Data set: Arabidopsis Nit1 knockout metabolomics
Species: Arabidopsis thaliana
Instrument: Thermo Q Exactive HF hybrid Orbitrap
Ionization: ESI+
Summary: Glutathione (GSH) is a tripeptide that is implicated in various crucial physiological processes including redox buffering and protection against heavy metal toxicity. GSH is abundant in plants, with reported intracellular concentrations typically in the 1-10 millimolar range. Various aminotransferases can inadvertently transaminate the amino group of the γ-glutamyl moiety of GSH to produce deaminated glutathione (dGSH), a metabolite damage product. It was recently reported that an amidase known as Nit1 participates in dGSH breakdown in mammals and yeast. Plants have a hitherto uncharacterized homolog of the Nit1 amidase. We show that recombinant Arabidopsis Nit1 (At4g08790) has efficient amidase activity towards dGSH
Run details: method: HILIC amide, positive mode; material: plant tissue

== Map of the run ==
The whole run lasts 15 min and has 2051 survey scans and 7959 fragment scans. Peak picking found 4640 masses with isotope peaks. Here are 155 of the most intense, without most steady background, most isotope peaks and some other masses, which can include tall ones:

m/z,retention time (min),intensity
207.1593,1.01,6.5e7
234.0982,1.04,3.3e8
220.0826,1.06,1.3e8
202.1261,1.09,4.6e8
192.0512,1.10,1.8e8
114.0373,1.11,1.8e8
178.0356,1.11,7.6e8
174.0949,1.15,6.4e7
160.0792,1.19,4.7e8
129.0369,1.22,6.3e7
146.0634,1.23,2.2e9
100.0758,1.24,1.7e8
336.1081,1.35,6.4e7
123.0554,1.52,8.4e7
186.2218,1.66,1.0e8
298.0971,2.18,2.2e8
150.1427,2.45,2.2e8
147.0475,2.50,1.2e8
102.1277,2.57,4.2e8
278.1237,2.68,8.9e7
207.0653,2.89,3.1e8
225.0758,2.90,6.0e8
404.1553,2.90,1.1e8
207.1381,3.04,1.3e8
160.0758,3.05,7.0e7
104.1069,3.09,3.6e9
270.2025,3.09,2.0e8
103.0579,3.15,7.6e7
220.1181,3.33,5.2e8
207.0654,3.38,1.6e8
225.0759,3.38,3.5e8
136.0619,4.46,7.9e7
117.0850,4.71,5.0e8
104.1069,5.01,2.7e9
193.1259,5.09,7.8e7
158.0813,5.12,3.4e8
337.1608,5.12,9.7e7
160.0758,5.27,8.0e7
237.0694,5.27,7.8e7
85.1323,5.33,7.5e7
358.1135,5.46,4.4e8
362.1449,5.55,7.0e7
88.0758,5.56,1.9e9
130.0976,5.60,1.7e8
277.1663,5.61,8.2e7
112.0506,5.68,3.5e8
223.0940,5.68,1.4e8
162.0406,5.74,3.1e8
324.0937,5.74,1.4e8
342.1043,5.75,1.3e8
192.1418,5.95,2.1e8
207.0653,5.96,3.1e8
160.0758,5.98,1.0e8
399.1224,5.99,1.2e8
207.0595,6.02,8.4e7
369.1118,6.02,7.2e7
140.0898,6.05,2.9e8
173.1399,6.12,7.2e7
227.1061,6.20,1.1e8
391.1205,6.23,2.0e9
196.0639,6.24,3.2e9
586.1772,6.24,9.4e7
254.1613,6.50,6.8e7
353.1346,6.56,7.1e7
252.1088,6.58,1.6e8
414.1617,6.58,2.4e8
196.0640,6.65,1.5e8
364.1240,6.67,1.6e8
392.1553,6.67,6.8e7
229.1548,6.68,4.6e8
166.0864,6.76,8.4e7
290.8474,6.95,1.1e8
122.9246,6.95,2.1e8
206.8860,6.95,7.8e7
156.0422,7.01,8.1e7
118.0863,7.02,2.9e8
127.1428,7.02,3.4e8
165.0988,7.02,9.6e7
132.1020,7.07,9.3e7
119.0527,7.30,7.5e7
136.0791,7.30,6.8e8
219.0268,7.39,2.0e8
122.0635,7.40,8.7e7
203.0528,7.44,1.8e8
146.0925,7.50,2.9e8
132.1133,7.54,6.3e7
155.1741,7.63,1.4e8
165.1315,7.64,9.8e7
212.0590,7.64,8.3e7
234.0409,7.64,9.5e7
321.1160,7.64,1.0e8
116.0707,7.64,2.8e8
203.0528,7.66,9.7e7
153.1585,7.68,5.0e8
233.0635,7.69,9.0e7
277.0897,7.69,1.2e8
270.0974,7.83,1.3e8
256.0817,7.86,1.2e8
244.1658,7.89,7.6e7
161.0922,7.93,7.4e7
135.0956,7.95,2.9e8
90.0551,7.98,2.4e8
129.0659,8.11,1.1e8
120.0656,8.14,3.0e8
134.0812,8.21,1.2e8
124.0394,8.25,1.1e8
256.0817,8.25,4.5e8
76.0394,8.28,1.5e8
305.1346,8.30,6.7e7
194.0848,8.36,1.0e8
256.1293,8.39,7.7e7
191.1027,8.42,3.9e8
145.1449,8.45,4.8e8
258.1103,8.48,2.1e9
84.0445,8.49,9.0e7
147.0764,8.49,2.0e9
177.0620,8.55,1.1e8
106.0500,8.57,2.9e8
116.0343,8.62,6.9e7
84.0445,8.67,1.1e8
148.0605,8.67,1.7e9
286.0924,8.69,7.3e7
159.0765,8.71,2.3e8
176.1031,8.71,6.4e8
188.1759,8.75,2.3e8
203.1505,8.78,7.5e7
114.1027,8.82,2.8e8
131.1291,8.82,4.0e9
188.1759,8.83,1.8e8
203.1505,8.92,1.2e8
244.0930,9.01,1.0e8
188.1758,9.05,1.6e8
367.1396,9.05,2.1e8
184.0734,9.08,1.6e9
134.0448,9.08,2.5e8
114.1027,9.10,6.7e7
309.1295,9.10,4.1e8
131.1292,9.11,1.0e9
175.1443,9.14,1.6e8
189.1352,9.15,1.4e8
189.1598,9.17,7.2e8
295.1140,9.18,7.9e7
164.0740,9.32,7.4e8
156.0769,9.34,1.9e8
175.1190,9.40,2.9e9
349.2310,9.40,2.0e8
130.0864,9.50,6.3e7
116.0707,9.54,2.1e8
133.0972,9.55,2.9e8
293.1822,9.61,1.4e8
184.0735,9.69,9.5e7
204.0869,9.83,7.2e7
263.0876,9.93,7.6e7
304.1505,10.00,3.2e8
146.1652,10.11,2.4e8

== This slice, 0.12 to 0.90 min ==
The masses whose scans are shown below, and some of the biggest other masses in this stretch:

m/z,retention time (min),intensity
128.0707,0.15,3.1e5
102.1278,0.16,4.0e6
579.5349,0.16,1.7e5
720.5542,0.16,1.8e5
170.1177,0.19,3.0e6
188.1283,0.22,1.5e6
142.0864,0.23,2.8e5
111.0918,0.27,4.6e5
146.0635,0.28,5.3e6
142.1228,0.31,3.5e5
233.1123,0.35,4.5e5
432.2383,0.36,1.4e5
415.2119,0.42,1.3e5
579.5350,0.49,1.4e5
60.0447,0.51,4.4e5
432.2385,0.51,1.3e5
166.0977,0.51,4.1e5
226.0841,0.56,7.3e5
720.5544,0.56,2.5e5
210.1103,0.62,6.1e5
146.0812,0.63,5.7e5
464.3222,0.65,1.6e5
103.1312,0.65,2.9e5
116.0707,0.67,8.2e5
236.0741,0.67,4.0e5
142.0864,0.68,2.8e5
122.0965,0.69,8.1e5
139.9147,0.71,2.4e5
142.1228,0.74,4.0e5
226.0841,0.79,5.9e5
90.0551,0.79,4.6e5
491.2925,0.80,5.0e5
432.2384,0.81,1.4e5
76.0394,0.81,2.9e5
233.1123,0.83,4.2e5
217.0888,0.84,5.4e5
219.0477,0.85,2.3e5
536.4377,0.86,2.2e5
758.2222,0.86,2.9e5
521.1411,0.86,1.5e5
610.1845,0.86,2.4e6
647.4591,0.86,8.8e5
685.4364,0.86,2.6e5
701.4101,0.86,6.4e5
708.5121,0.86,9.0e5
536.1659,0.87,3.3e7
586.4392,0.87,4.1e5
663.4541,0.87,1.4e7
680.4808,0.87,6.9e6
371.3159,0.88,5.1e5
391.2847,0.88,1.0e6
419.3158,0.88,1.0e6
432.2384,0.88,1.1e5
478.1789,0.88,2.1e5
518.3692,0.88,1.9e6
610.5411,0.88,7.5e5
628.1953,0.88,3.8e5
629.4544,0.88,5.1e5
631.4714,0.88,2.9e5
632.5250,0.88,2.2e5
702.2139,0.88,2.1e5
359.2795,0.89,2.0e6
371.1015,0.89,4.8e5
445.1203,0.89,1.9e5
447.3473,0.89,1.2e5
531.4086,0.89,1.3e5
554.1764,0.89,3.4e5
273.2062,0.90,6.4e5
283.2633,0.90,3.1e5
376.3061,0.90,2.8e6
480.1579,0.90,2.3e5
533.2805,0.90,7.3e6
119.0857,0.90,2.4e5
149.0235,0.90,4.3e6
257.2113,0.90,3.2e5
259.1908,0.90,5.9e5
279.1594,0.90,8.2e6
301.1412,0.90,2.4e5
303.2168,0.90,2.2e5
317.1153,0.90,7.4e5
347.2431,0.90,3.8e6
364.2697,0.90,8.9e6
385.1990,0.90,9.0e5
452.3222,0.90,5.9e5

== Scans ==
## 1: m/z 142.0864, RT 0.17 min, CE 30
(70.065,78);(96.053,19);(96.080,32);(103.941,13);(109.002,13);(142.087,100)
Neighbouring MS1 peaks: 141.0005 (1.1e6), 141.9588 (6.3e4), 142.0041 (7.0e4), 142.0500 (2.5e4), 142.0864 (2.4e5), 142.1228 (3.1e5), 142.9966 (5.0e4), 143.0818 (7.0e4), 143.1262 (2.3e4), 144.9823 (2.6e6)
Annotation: Ion formula C7H12NO2+; adduct and structure open.
Fragment ions: 70.065 C4H8N+; 96.080 C6H10N+; 142.087 C7H12NO2+ precursor

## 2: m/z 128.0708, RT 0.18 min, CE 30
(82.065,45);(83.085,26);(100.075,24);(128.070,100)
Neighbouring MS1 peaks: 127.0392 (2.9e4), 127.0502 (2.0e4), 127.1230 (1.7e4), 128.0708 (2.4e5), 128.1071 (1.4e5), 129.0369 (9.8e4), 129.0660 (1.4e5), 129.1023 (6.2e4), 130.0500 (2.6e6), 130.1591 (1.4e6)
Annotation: Ion formula C6H10NO2+; adduct and structure open. Class: Carboxylic acids and derivatives.
Structure candidates for C6H9NO2 [M+H]+, most likely first: 3-hydroxy-4-methyl-3,4-dihydro-2H-pyrrole-5-carbaldehyde, CC1C(C=O)=NCC1O (0.14); 3,5-dimethyl-2,3-dihydro-1,4-oxazin-6-one, CC1=NC(C)COC1=O (0.03); something else (0.83)
Fragment ions: 82.065 C5H8N+; 100.075 C5H10NO+; 128.070 C6H10NO2+ precursor

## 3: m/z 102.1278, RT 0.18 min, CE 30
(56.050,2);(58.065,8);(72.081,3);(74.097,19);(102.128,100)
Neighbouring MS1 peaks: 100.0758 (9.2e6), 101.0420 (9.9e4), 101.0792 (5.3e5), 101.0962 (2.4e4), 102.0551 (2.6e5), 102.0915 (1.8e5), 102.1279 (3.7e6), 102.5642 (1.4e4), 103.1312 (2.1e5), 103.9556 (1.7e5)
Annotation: Likely formula C6H15N ([M+H]+, ion C6H16N+). Class: Organonitrogen compounds.
Structure candidates for C6H15N [M+H]+, most likely first: Triethylamine, CCN(CC)CC (0.45); something else (0.55)
Fragment ions: 58.065 C3H8N+; 72.081 C4H10N+; 74.097 C4H12N+; 102.128 C6H16N+ precursor

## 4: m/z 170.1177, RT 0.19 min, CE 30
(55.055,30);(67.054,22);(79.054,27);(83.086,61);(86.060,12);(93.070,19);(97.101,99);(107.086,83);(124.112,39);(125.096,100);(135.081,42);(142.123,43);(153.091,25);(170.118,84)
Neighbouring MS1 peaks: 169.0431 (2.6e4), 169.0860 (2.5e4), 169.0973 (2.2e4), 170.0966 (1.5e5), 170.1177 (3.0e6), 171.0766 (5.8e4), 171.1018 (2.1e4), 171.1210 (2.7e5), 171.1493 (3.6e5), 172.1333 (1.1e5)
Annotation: Ion formula C9H16NO2+; adduct and structure open.
Fragment ions: 55.055 C4H7+; 67.054 C5H7+; 79.054 C6H7+; 83.086 C6H11+; 86.060 C4H8NO+; 93.070 C7H9+; 97.101 C7H13+; 107.086 C8H11+; 124.112 C8H14N+; 125.096 C8H13O+; 135.081 C9H11O+; 142.123 C8H16NO+; 153.091 C9H13O2+; 170.118 C9H16NO2+ precursor

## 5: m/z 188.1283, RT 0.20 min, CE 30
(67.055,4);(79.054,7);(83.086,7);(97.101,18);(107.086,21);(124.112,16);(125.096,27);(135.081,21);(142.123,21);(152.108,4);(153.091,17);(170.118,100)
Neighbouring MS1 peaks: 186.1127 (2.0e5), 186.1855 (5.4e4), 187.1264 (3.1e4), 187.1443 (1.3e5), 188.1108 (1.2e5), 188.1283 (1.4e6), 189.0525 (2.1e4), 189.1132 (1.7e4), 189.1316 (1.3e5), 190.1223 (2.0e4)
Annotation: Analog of Azelaic acid (O=C(O)CCCCCCCC(=O)O); mass difference -0.9840, +HN -O. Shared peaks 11, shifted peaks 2. Formula C9H17NO3, [M+H]+. Suggests O replaced by NH (such as acid to amide). The formula is firmer than the structure.
Fragment ions: 67.055 C5H7+; 79.054 C6H7+; 83.086 C6H11+; 97.101 C7H13+; 107.086 C8H11+; 124.112 C8H14N+; 125.096 C8H13O+; 135.081 C9H11O+; 142.123 C8H16NO+; 152.108 C9H14NO+; 153.091 C9H13O2+; 170.118 C9H16NO2+

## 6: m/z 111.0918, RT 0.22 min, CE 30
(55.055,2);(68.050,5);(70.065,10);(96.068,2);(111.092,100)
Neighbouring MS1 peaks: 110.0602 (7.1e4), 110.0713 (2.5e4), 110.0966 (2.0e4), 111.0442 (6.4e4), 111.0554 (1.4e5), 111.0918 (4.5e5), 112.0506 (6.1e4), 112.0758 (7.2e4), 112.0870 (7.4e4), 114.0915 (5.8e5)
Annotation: Ion formula C6H11N2+; adduct and structure open.
Fragment ions: 55.055 C4H7+; 68.050 C4H6N+; 70.065 C4H8N+; 111.092 C6H11N2+ precursor

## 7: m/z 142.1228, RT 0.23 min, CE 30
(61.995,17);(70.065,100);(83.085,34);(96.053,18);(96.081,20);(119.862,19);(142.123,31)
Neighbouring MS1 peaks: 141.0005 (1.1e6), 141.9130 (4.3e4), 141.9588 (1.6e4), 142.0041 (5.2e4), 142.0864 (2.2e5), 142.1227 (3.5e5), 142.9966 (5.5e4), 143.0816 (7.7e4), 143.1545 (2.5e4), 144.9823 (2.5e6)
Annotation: Ion formula C8H16NO+; adduct and structure open.
Fragment ions: 70.065 C4H8N+; 83.085 C6H11+; 96.081 C6H10N+; 142.123 C8H16NO+ precursor

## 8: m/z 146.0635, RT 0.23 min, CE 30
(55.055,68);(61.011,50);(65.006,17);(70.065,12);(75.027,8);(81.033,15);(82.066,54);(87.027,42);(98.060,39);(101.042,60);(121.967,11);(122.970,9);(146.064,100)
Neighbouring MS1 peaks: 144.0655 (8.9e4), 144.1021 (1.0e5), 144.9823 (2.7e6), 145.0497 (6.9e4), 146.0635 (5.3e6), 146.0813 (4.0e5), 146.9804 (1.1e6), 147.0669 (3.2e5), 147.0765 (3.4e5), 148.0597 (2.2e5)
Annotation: Ion formula C6H12NOS+; adduct and structure open.
Fragment ions: 55.055 C4H7+; 61.011 C2H5S+; 65.006 CH5OS+; 70.065 C4H8N+; 75.027 C3H7S+; 81.033 C5H5O+; 82.066 C5H8N+; 87.027 C4H7S+; 98.060 C5H8NO+; 101.042 C5H9S+; 146.064 C6H12NOS+ precursor

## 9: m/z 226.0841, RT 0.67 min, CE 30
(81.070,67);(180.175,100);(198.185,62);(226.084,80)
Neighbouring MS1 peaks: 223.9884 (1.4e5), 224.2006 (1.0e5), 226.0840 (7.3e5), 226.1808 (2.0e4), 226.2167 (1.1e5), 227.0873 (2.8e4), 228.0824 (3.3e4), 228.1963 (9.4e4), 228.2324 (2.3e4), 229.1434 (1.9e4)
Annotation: Ion formula C9H17KNO3+; adduct and structure open. Another ion of the same compound would help confirm this.

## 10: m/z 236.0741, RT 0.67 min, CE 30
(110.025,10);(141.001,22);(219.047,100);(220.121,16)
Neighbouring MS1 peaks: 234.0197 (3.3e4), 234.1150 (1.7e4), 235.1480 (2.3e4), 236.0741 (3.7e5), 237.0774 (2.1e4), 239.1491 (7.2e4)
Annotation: [M+NH4]+ of C12H10O2S; a weak lead is Diphenylsulfone, O=S(=O)(c1ccccc1)c1ccccc1 or something close to it.
Structure candidates for C12H10O2S [M+NH4]+, most likely first: Diphenylsulfone, O=S(=O)(c1ccccc1)c1ccccc1 (0.37); something else (0.63)
Fragment ions: 141.001 C6H5O2S+; 219.047 C12H11O2S+

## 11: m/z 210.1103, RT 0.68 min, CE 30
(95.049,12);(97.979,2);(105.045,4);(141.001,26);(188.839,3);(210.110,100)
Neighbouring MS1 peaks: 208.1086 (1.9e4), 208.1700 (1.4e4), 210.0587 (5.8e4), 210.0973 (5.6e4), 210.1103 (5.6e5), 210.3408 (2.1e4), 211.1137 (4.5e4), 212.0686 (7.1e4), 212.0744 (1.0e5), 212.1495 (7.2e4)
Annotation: Ion formula C9H17NNaO3+; adduct and structure open. Another ion of the same compound would help confirm this.

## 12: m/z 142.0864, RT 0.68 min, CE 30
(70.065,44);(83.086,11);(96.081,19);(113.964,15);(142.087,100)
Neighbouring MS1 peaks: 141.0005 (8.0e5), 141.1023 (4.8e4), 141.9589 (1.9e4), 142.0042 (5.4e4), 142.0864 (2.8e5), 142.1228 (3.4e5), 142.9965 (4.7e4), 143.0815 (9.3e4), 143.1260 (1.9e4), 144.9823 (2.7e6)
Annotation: Likely formula C7H11NO2 ([M+H]+, ion C7H12NO2+). The spectrum may be mixed.
Fragment ions: 70.065 C4H8N+; 83.086 C6H11+; 96.081 C6H10N+; 142.087 C7H12NO2+ precursor

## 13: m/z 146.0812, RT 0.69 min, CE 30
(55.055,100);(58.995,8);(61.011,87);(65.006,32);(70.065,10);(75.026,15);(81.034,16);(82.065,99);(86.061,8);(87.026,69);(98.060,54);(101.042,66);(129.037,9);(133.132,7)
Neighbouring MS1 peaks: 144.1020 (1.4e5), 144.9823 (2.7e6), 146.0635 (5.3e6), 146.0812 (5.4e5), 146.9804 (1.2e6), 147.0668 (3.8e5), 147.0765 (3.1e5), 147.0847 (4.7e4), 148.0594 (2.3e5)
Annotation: [M+H]+ of C6H11NO3; a weak lead is N-Isobutyrylglycine, CC(C)C(=O)NCC(=O)O or something close to it. The spectrum may be mixed.
Structure candidates for C6H11NO3 [M+H]+, most likely first: N-Isobutyrylglycine, CC(C)C(=O)NCC(=O)O (0.21); O=C(O)C1CCC(O)CN1 (0.04); something else (0.75)
Fragment ions: 55.055 C4H7+; 70.065 C4H8N+; 81.034 C5H5O+; 82.065 C5H8N+; 86.061 C4H8NO+; 98.060 C5H8NO+

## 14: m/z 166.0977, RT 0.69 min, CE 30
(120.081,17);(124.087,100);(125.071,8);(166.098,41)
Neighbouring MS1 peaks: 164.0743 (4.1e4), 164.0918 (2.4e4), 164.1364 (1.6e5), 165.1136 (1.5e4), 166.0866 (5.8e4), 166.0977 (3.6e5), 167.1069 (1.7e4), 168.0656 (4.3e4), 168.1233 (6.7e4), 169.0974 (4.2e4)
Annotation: Likely formula C8H11N3O ([M+H]+, ion C8H12N3O+).
Fragment ions: 124.087 C6H10N3+; 125.071 C6H9N2O+; 166.098 C8H12N3O+ precursor

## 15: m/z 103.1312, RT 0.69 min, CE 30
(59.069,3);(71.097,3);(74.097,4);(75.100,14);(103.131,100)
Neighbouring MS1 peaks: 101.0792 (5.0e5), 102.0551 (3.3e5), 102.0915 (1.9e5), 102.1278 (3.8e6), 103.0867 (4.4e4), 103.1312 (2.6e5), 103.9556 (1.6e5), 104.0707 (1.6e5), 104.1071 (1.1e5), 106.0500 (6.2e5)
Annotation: Ion formula C6H16N+; adduct and structure open. What was isolated is the M+1 isotope of that ion.

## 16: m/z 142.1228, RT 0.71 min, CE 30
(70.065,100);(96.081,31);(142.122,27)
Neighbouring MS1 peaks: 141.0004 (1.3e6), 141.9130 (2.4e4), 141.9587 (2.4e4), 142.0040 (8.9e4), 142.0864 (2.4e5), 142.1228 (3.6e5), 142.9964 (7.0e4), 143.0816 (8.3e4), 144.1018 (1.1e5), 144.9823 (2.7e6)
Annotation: Likely formula C8H15NO ([M+H]+, ion C8H16NO+). The spectrum may be mixed.
Fragment ions: 70.065 C4H8N+; 96.081 C6H10N+; 142.122 C8H16NO+ precursor

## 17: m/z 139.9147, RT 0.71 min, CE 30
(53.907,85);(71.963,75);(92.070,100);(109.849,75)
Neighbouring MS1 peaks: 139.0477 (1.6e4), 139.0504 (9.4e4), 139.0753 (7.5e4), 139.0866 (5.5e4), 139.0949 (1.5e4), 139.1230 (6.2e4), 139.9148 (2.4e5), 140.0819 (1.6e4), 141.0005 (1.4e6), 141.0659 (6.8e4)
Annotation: Reads as inorganic or metal-containing ion.

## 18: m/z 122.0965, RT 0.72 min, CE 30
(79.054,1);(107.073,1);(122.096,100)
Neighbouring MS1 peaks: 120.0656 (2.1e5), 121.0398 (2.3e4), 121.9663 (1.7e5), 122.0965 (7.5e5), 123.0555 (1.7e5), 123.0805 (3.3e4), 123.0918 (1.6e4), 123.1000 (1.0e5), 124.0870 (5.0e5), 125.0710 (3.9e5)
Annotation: Likely formula C8H11N ([M+H]+, ion C8H12N+). A better scan would help confirm this.
Structure candidates for C8H11N [M+H]+, most likely first: 5-Ethyl-2-methylpyridine, CCc1ccc(C)nc1 (0.31); 2,4,6-Trimethylpyridine, Cc1cc(C)nc(C)c1 (0.04); 2,4-Dimethylaniline, Cc1ccc(N)c(C)c1 (0.03); something else (0.62)
Fragment ions: 79.054 C6H7+; 107.073 C7H9N+•; 122.096 C8H12N+ precursor

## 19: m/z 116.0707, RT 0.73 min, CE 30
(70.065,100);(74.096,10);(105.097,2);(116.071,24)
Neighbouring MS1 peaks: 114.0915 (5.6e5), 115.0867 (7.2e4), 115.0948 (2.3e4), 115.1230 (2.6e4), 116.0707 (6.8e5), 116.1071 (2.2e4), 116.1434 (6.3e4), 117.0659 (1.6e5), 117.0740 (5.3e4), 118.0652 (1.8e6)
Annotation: Likely formula C5H9NO2 ([M+H]+, ion C5H10NO2+).
Structure candidates for C5H9NO2 [M+H]+, most likely first: Proline, O=C(O)C1CCCN1 (0.36); something else (0.64)
Fragment ions: 70.065 C4H8N+; 116.071 C5H10NO2+ precursor

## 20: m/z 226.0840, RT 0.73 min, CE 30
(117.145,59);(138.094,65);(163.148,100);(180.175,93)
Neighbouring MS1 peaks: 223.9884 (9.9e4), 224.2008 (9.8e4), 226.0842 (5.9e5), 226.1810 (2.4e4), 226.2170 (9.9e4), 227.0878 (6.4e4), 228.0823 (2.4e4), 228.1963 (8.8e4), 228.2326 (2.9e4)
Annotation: Ion formula C9H17KNO3+; adduct and structure open. Another ion of the same compound would help confirm this.

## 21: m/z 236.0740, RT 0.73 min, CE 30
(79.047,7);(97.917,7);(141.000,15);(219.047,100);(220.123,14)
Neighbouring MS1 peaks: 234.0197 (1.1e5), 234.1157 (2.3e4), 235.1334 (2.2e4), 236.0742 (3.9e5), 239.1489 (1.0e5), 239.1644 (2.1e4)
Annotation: Best ion formula, uncertain: C12H14NO2S+.
Fragment ions: 141.000 C6H5O2S+; 219.047 C12H11O2S+

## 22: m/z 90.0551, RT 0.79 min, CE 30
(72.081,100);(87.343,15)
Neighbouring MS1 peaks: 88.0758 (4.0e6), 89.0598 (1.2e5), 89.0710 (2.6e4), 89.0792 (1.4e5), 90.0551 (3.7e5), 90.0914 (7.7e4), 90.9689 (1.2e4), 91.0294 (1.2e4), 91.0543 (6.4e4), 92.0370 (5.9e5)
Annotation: Ion formula C3H8NO2+; adduct and structure open. A better scan would help confirm this. Some main peaks are unassigned, so the spectrum may be mixed.

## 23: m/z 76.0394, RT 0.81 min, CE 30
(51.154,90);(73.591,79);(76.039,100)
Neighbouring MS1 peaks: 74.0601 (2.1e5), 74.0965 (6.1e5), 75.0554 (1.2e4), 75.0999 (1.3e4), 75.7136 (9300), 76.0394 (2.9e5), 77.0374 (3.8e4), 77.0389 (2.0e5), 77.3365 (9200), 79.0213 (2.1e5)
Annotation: Best ion formula, uncertain: C2H6NO2+. A better scan would help confirm this. Some main peaks are unassigned, so the spectrum may be mixed.

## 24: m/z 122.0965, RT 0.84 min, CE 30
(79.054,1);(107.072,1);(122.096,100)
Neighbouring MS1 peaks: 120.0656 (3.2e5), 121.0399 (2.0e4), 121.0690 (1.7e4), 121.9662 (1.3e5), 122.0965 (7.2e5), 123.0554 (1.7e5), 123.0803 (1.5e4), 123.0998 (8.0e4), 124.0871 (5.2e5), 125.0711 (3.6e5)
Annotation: Likely formula C8H11N ([M+H]+, ion C8H12N+). A better scan would help confirm this.
Fragment ions: 79.054 C6H7+; 107.072 C7H9N+•; 122.096 C8H12N+ precursor

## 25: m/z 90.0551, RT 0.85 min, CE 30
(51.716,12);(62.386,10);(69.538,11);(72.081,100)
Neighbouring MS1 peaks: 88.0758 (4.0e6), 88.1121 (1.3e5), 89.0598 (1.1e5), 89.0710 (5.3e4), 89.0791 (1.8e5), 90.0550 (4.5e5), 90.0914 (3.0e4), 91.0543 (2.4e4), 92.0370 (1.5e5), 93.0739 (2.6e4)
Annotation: Ion formula C3H8NO2+; adduct and structure open. A better scan would help confirm this. Some main peaks are unassigned, so the spectrum may be mixed.

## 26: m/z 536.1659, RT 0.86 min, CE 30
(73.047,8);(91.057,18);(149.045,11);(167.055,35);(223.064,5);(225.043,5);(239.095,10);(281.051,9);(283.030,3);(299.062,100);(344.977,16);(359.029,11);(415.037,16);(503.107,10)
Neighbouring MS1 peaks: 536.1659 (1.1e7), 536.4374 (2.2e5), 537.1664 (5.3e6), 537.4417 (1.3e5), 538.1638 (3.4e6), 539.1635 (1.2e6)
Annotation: Reads as siloxane background ion.

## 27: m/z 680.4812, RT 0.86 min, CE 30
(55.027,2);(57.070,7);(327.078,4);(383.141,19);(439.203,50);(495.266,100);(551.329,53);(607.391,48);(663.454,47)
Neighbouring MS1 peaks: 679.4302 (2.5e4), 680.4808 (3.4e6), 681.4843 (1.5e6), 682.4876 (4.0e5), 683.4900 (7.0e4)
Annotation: Likely Tris(2,4-di-tert-butylphenyl)phosphate, CC(C)(C)c1ccc(OP(=O)(Oc2ccc(C(C)(C)C)cc2C(C)(C)C)Oc2ccc(C(C)(C)C)cc2C(C)(C)C)c(C(C)(C)C)c1 (C42H63O4P, [M+NH4]+). Class: Organic phosphoric acids and derivatives.
Structure candidates for C42H63O4P [M+NH4]+, most likely first: Tris(2,4-di-tert-butylphenyl)phosphate, CC(C)(C)c1ccc(OP(=O)(Oc2ccc(C(C)(C)C)cc2C(C)(C)C)Oc2ccc(C(C)(C)C)cc2C(C)(C)C)c(C(C)(C)C)c1 (0.84); something else (0.16)
Fragment ions: 57.070 C4H9+ (piece *C(C)(C)C); 383.141 C22H24O4P+; 439.203 C26H32O4P+; 495.266 C30H40O4P+; 551.329 C34H48O4P+; 607.391 C38H56O4P+; 663.454 C42H64O4P+

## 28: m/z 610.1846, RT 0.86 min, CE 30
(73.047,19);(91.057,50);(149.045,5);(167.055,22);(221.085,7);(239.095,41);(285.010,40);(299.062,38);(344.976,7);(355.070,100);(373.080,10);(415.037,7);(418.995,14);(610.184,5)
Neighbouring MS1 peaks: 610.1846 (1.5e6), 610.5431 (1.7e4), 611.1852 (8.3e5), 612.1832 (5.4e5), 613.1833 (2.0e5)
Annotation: Reads as siloxane background ion.

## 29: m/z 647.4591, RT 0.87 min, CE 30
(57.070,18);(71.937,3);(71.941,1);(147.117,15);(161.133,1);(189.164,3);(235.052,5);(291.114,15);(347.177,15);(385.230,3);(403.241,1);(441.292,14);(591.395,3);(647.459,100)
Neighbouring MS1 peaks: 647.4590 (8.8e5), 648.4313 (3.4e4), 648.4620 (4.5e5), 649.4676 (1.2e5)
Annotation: [M+H]+ of C42H63O3P; best candidate, uncertain: Irgafos 168, CC(C)(C)c1ccc(OP(Oc2ccc(C(C)(C)C)cc2C(C)(C)C)Oc2ccc(C(C)(C)C)cc2C(C)(C)C)c(C(C)(C)C)c1. Class: Benzene and substituted derivatives.
Structure candidates for C42H63O3P [M+H]+, most likely first: Irgafos 168, CC(C)(C)c1ccc(OP(Oc2ccc(C(C)(C)C)cc2C(C)(C)C)Oc2ccc(C(C)(C)C)cc2C(C)(C)C)c(C(C)(C)C)c1 (0.50); tris(3,5-ditert-butylphenyl) phosphite, CC(C)(C)c1cc(OP(Oc2cc(C(C)(C)C)cc(C(C)(C)C)c2)Oc2cc(C(C)(C)C)cc(C(C)(C)C)c2)cc(C(C)(C)C)c1 (0.07); something else (0.43)
Fragment ions: 57.070 C4H9+; 147.117 C11H15+; 161.133 C12H17+; 189.164 C14H21+; 235.052 C12H12O3P+; 291.114 C16H20O3P+; 347.177 C20H28O3P+; 403.241 C24H36O3P+; 591.395 C38H56O3P+; 647.459 C42H64O3P+ precursor

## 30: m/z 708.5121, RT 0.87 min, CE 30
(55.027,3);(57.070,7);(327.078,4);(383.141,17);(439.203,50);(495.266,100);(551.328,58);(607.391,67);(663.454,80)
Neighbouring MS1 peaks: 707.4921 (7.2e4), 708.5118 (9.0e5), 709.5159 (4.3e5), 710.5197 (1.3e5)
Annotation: Mass differences fit C2H7N to 663.454. Small ions: 57.070 C4H9+. Ranked ion formulas (unconfirmed): C44H71NO4P+ 0.34.

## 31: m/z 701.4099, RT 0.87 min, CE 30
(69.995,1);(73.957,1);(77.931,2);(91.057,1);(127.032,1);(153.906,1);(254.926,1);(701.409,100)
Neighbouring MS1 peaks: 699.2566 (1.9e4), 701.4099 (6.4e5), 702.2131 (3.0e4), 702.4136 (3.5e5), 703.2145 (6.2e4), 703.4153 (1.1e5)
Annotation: Appears at about the same time as scan 27, and together they fit one molecule, C42H63O4P, as [M+NH4]+ there and [M+K]+ here. That would make the ion C42H63KO4P+.

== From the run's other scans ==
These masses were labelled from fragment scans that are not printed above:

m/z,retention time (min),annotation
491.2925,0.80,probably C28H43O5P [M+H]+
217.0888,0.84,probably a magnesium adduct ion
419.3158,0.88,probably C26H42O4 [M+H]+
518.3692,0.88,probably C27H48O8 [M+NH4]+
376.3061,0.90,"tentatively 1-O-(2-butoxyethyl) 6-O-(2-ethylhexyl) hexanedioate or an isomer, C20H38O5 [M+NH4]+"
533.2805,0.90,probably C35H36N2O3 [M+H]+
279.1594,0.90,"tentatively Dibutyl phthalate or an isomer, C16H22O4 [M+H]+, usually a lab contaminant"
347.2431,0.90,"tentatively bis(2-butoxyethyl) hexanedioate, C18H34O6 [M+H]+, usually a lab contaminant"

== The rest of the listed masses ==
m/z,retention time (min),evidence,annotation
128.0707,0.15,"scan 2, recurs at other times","C6H10NO2+ (perhaps background, or a peak's tail)"
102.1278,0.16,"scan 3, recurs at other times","probably C6H15N [M+H]+ (perhaps background, or a peak's tail)"
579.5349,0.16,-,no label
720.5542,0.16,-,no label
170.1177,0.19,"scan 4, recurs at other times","C9H16NO2+ (perhaps background, or a peak's tail)"
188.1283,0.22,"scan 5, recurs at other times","probably C9H17NO3 [M+H]+ (perhaps background, or a peak's tail)"
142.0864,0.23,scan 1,C7H12NO2+
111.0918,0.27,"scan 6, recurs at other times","C6H11N2+ (perhaps background, or a peak's tail)"
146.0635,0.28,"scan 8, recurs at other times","C6H12NOS+ (perhaps background, or a peak's tail)"
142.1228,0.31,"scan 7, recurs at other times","C8H16NO+ (perhaps background, or a peak's tail)"
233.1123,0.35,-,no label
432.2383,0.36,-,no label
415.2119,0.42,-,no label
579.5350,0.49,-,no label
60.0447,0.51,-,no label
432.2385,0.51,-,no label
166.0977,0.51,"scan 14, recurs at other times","probably C8H11N3O [M+H]+ (perhaps background, or a peak's tail)"
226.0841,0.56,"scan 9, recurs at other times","probably C9H17KNO3+ (perhaps background, or a peak's tail)"
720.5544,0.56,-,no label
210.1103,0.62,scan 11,probably C9H17NNaO3+
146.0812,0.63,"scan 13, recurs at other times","tentatively N-Isobutyrylglycine or an isomer, C6H11NO3 [M+H]+ (the spectrum may be mixed) (perhaps background, or a peak's tail)"
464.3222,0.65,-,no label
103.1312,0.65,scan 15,perhaps an isotope peak of C6H16N+
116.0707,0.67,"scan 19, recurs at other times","probably C5H9NO2 [M+H]+ (perhaps background, or a peak's tail)"
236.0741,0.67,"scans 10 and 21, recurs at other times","tentatively Diphenylsulfone or an isomer, C12H10O2S [M+NH4]+, usually a lab contaminant (perhaps background, or a peak's tail)"
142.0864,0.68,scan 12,probably C7H11NO2 [M+H]+ (the spectrum may be mixed)
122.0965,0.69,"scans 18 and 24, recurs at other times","probably C8H11N [M+H]+ (perhaps background, or a peak's tail)"
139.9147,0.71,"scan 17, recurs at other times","probably an inorganic or metal-containing ion (perhaps background, or a peak's tail)"
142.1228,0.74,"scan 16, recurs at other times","probably C8H15NO [M+H]+ (the spectrum may be mixed) (perhaps background, or a peak's tail)"
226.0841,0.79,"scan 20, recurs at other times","probably C9H17KNO3+ (perhaps background, or a peak's tail)"
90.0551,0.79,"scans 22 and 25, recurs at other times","probably C3H8NO2+ (the spectrum may be mixed) (perhaps background, or a peak's tail)"
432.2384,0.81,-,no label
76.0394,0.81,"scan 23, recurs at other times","tentatively C2H6NO2+ (the spectrum may be mixed) (perhaps background, or a peak's tail)"
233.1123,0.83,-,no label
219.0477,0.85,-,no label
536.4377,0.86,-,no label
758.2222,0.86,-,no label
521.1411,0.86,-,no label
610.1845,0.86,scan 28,probably a siloxane background ion
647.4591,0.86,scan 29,"tentatively Irgafos 168, C42H63O3P [M+H]+, usually a lab contaminant"
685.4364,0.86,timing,"probably [M+Na]+ of the molecule that gives 680.4808 (likely Tris(2,4-di-tert-butylphenyl)phosphate), usually a lab contaminant"
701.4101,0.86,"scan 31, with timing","probably [M+K]+ of the molecule that gives 680.4808 (likely Tris(2,4-di-tert-butylphenyl)phosphate), usually a lab contaminant"
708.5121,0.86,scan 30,no label
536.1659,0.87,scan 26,probably a siloxane background ion
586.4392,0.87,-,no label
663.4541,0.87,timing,"probably [M+H]+ of the molecule that gives 680.4808 (likely Tris(2,4-di-tert-butylphenyl)phosphate), usually a lab contaminant"
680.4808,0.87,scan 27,"likely Tris(2,4-di-tert-butylphenyl)phosphate, C42H63O4P [M+NH4]+, usually a lab contaminant"
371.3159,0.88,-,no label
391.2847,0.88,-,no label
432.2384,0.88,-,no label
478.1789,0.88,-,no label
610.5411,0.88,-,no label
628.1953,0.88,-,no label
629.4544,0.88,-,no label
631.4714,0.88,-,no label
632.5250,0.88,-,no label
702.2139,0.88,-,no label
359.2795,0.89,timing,probably [M+H]+ of the molecule that gives 376.3061 (C20H38O5)
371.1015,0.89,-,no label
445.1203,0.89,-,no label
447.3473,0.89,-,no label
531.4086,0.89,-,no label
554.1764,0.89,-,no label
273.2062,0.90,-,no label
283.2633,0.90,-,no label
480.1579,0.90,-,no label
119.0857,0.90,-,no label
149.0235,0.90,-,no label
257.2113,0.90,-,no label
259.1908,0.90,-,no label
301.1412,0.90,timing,"probably [M+Na]+ of the molecule that gives 279.1594 (tentatively Dibutyl phthalate or an isomer), usually a lab contaminant"
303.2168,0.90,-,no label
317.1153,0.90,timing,"probably [M+K]+ of the molecule that gives 279.1594 (tentatively Dibutyl phthalate or an isomer), usually a lab contaminant"
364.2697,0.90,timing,"probably [M+NH4]+ of the molecule that gives 347.2431 (tentatively bis(2-butoxyethyl) hexanedioate), usually a lab contaminant"
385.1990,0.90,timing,"probably [M+K]+ of the molecule that gives 347.2431 (tentatively bis(2-butoxyethyl) hexanedioate), usually a lab contaminant"
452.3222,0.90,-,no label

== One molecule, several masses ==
- At 0.87 min, 4 masses probably come from one molecule, likely Tris(2,4-di-tert-butylphenyl)phosphate (C42H63O4P), usually a lab contaminant: 680.4808 [M+NH4]+, 663.4541 [M+H]+, 685.4364 [M+Na]+ and 701.4101 [M+K]+.
- At 0.90 min, 2 masses probably come from one molecule, tentatively 1-O-(2-butoxyethyl) 6-O-(2-ethylhexyl) hexanedioate or an isomer (C20H38O5): 376.3061 [M+NH4]+ and 359.2795 [M+H]+.
- At 0.90 min, 3 masses probably come from one molecule, tentatively Dibutyl phthalate or an isomer (C16H22O4), usually a lab contaminant: 279.1594 [M+H]+, 301.1412 [M+Na]+ and 317.1153 [M+K]+.
- At 0.90 min, 3 masses probably come from one molecule, tentatively bis(2-butoxyethyl) hexanedioate (C18H34O6), usually a lab contaminant: 347.2431 [M+H]+, 364.2697 [M+NH4]+ and 385.1990 [M+K]+.